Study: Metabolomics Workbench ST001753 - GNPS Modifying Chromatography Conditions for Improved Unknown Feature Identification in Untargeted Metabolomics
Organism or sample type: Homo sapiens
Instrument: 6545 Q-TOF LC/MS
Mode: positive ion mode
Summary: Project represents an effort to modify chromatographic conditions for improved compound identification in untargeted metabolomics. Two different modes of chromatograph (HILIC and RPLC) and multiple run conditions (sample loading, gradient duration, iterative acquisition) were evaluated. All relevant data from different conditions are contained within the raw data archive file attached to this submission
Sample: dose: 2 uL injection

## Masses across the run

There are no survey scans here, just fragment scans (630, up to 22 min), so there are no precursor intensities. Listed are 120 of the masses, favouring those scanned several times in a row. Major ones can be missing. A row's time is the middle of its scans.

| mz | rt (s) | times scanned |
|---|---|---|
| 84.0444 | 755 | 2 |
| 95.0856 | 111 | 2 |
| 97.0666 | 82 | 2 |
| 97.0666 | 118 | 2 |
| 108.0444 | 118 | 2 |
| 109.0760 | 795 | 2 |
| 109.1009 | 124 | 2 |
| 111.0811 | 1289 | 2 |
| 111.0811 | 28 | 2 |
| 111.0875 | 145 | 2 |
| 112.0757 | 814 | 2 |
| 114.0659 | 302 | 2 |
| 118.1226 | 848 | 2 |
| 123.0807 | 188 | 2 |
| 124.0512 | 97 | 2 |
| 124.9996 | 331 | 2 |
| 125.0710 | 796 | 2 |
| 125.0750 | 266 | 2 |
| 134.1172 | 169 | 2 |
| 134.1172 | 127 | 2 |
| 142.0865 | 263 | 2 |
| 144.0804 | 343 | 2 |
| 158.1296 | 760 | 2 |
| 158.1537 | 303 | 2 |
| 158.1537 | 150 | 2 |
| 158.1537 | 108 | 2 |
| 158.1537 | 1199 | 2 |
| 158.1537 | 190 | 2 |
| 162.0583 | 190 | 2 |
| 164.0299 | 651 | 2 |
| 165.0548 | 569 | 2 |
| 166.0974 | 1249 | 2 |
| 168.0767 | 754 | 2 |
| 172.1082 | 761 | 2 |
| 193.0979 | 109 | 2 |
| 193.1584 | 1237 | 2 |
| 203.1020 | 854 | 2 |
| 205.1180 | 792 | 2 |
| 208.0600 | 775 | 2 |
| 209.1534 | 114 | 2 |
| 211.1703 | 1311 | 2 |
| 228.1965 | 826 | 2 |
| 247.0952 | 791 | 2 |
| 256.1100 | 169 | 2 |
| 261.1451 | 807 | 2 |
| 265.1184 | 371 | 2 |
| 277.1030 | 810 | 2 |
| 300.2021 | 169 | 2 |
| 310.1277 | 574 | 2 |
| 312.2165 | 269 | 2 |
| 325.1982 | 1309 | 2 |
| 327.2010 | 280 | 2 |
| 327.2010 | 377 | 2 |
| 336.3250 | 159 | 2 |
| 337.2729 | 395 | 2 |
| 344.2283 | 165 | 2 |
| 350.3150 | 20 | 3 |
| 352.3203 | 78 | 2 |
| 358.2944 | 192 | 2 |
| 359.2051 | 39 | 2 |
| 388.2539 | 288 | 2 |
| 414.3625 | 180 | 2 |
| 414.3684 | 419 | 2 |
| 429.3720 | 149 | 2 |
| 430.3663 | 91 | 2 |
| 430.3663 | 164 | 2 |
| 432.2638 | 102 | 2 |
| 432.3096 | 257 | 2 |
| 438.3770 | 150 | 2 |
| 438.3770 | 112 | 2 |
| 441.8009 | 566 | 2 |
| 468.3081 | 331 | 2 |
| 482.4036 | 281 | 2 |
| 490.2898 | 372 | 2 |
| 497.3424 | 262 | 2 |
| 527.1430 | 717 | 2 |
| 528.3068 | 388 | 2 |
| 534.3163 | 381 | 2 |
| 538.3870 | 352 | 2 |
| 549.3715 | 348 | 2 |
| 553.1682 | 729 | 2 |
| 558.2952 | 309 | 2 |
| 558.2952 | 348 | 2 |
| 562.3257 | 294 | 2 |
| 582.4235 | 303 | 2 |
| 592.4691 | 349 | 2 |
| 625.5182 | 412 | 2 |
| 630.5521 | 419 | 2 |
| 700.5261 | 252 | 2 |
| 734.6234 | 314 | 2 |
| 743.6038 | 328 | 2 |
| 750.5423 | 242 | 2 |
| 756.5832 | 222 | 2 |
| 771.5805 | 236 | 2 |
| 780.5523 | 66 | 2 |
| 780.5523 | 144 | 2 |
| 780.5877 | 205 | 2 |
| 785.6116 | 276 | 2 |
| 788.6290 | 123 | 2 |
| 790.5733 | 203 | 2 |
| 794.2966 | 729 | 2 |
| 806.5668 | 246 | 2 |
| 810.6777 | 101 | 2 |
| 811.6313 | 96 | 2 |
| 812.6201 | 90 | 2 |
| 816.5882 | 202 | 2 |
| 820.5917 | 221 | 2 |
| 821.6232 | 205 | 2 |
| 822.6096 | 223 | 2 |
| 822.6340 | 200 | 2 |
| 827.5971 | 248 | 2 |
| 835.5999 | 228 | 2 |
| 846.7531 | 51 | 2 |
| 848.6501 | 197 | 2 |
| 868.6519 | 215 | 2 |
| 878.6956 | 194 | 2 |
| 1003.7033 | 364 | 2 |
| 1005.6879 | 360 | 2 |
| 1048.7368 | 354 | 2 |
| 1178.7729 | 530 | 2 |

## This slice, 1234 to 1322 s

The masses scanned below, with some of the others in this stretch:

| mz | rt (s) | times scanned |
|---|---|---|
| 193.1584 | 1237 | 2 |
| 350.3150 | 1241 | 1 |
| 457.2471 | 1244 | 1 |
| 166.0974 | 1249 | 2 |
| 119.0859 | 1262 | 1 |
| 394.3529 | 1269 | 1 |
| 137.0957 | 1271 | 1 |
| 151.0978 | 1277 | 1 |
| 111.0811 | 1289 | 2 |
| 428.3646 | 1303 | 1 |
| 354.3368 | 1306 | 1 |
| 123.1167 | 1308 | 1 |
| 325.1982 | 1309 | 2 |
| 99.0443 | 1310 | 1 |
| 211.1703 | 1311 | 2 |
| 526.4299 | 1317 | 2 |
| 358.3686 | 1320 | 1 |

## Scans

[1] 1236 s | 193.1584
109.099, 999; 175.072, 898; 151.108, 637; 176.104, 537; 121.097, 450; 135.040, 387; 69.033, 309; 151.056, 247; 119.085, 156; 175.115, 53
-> Likely formula C13H20O ([M+H]+, ion C13H21O+). Much of the strong signal is not assigned to this ion.

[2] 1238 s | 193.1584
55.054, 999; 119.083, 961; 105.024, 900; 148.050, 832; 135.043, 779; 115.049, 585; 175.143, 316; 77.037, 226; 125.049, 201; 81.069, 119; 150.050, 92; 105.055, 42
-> Likely formula C13H20O ([M+H]+, ion C13H21O+). Much of the strong signal is not assigned to this ion.

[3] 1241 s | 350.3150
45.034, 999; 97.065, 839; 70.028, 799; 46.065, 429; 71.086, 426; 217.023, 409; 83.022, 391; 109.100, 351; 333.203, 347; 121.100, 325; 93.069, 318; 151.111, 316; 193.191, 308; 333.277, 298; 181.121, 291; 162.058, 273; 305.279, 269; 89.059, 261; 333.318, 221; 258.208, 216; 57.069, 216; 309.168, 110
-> Low-mass fragments fit 89.059 C4H9O2+, 71.086 C5H11+, 70.028 C3H4NO+, 46.065 C2H8N+, 45.034 C2H5O+.

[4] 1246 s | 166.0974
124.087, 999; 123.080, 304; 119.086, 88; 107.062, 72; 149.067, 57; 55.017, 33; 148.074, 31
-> Likely formula C8H11N3O ([M+H]+, ion C8H12N3O+).
Chance of each structure for C8H11N3O [M+H]+: CC(=O)Nc1cc(C)cc(N)n1 (in silico) 0.07 | CC(=O)Nc1nc(N)ccc1C (in silico) 0.05 | CC(=O)Nc1ccc(C)c(N)n1 (in silico) 0.05 | something else 0.83

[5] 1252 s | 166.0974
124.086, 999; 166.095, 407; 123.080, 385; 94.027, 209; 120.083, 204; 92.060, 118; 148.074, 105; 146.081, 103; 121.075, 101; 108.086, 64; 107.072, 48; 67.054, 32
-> Mass differences fit C2H2O to 124.086, CH3NO to 121.075. Likely formula C8H11N3O ([M+H]+, ion C8H12N3O+).

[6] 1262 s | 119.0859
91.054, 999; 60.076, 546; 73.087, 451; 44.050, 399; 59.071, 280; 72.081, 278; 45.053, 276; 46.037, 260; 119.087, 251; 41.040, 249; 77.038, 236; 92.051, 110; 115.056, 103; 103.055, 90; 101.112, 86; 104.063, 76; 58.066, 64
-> Mass differences fit C2H4 to 91.054, C3H6 to 77.038, C6H6 to 41.040. Ion formula C9H11+; adduct and structure open. Much of the strong signal is not assigned to this ion.

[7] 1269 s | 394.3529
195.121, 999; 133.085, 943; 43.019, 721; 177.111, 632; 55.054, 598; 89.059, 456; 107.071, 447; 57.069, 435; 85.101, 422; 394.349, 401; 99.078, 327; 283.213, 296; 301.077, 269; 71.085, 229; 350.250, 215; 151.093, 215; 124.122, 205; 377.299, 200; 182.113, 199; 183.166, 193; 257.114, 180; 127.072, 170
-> Likely formula C21H44O5 ([M+NH4]+, ion C21H48NO5+).
Chance of each structure for C21H44O5 [M+NH4]+: 2-[2-[2-(2-tridecoxyethoxy)ethoxy]ethoxy]ethanol, CCCCCCCCCCCCCOCCOCCOCCOCCO 0.38 | 2-[2-[2-[2-(11-methyldodecoxy)ethoxy]ethoxy]ethoxy]ethanol, CC(C)CCCCCCCCCCOCCOCCOCCOCCO 0.04 | 2-[2-[2-(2-tridecan-5-yloxyethoxy)ethoxy]ethoxy]ethanol, CCCCCCCCC(CCCC)OCCOCCOCCOCCO 0.03 | something else 0.55

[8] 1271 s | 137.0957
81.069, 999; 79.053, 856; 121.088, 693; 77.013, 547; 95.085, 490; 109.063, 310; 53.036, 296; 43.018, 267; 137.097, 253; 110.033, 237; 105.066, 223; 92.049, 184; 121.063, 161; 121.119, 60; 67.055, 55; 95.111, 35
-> Ion formula C9H13O+; adduct and structure open.

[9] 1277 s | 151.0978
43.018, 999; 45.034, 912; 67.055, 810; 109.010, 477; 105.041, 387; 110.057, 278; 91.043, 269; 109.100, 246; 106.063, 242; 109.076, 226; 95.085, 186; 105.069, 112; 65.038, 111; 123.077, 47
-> Low-mass fragments fit 109.076 C6H9N2+, 105.069 C8H9+, 45.034 C2H5O+.

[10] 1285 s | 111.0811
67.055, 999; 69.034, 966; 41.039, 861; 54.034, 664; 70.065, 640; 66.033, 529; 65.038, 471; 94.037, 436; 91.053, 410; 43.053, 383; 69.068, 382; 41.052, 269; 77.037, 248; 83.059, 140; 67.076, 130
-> Mass differences fit C3H6 to 69.034, C2H6O to 65.038. Low-mass fragments fit 67.055 C5H7+, 65.038 C5H5+, 54.034 C3H4N+, 43.053 C3H7+, 41.039 C3H5+.

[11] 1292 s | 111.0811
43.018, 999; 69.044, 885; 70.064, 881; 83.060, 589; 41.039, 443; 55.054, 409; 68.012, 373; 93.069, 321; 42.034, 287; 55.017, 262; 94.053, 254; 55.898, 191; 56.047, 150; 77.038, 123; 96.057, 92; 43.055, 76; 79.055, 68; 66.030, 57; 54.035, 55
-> Mass differences fit C4H8 to 55.017, C5H8 to 43.018. Low-mass fragments fit 55.054 C4H7+, 55.017 C3H3O+, 43.055 C3H7+, 43.018 C2H3O+, 41.039 C3H5+.

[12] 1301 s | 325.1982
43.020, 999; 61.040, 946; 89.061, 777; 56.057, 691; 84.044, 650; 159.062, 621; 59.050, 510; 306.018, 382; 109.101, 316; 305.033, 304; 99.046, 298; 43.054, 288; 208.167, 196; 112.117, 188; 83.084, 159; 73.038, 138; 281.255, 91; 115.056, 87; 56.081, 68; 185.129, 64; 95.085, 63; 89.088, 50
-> Low-mass fragments fit 109.101 C8H13+, 84.044 C4H6NO+, 83.084 C6H11+, 59.050 C3H7O+, 43.054 C3H7+.

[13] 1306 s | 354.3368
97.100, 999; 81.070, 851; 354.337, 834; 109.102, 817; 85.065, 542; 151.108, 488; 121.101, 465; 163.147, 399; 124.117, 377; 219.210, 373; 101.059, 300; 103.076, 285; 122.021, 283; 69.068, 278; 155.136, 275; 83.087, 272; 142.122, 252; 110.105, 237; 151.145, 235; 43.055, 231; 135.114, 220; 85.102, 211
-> Ion formula probably C22H44NO2+.

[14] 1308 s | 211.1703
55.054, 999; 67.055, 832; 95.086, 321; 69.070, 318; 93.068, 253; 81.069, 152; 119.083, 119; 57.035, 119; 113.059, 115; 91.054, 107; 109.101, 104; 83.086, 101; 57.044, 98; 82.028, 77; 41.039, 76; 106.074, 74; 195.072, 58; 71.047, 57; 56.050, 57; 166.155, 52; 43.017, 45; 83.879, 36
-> Ion formula C13H23O2+; adduct and structure open.

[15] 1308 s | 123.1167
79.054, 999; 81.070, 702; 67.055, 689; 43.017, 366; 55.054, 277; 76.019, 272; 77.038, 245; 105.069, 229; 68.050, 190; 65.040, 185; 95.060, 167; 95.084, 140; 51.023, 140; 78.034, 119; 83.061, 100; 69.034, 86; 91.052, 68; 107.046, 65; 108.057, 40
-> Ion formula C9H15+; adduct and structure open.

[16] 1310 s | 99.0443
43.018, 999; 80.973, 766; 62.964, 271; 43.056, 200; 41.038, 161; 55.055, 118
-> Mass differences fit CO2 to 55.055. Likely formula C5H6O2 ([M+H]+, ion C5H7O2+).

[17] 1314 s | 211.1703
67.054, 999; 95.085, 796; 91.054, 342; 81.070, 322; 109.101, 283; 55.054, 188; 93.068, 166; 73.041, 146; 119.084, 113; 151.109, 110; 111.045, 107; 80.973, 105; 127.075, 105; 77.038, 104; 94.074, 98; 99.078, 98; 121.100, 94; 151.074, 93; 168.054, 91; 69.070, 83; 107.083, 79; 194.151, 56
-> Ion formula C13H23O2+; adduct and structure open.

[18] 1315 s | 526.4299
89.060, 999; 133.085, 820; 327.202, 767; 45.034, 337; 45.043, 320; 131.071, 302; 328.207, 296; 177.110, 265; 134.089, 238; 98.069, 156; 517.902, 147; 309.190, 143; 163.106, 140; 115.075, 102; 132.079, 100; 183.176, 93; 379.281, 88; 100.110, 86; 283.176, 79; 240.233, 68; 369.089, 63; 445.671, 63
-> Low-mass fragments fit 163.106 C6H15N2O3+, 89.060 C4H9O2+, 45.034 C2H5O+.

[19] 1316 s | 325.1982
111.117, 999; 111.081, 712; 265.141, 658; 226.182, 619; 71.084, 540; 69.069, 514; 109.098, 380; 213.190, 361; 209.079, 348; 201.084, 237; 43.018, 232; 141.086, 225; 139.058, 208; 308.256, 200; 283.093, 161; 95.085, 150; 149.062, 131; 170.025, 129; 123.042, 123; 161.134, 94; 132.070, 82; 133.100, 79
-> Low-mass fragments fit 111.117 C8H15+, 111.081 C7H11O+, 69.069 C5H9+, 43.018 C2H3O+.

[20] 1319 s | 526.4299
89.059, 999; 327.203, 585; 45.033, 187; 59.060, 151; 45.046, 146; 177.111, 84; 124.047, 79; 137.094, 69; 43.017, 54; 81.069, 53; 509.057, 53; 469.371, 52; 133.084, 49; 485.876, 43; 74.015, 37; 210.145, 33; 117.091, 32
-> Low-mass fragments fit 89.059 C4H9O2+, 81.069 C6H9+, 59.060 C2H7N2+, 45.033 C2H5O+, 43.017 C2H3O+.

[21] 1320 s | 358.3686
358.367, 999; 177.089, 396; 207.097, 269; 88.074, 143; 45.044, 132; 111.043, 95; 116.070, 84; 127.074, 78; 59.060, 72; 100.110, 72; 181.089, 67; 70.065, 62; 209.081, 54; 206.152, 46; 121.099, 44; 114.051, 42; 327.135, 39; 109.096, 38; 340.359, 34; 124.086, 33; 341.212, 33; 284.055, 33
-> Ion formula probably C22H48NO2+.

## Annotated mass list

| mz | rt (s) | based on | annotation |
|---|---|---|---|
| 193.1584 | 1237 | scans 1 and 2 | probably C13H20O [M+H]+ (the spectrum may be mixed) |
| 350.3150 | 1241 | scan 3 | unknown |
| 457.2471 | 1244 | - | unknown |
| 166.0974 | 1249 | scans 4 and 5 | probably C8H11N3O [M+H]+ |
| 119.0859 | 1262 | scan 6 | probably C9H11+ (the spectrum may be mixed) |
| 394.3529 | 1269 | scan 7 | probably C21H44O5 [M+NH4]+ |
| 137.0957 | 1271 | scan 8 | C9H13O+ |
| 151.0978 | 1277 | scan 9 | unknown |
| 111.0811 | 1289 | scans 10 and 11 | unknown |
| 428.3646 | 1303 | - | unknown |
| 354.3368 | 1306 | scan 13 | tentatively C22H44NO2+ |
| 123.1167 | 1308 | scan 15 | C9H15+ |
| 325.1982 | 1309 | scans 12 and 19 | unknown |
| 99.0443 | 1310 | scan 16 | probably C5H6O2 [M+H]+ |
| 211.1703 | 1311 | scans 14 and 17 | C13H23O2+ |
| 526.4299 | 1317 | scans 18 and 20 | unknown |
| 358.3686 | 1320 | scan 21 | tentatively C22H48NO2+ |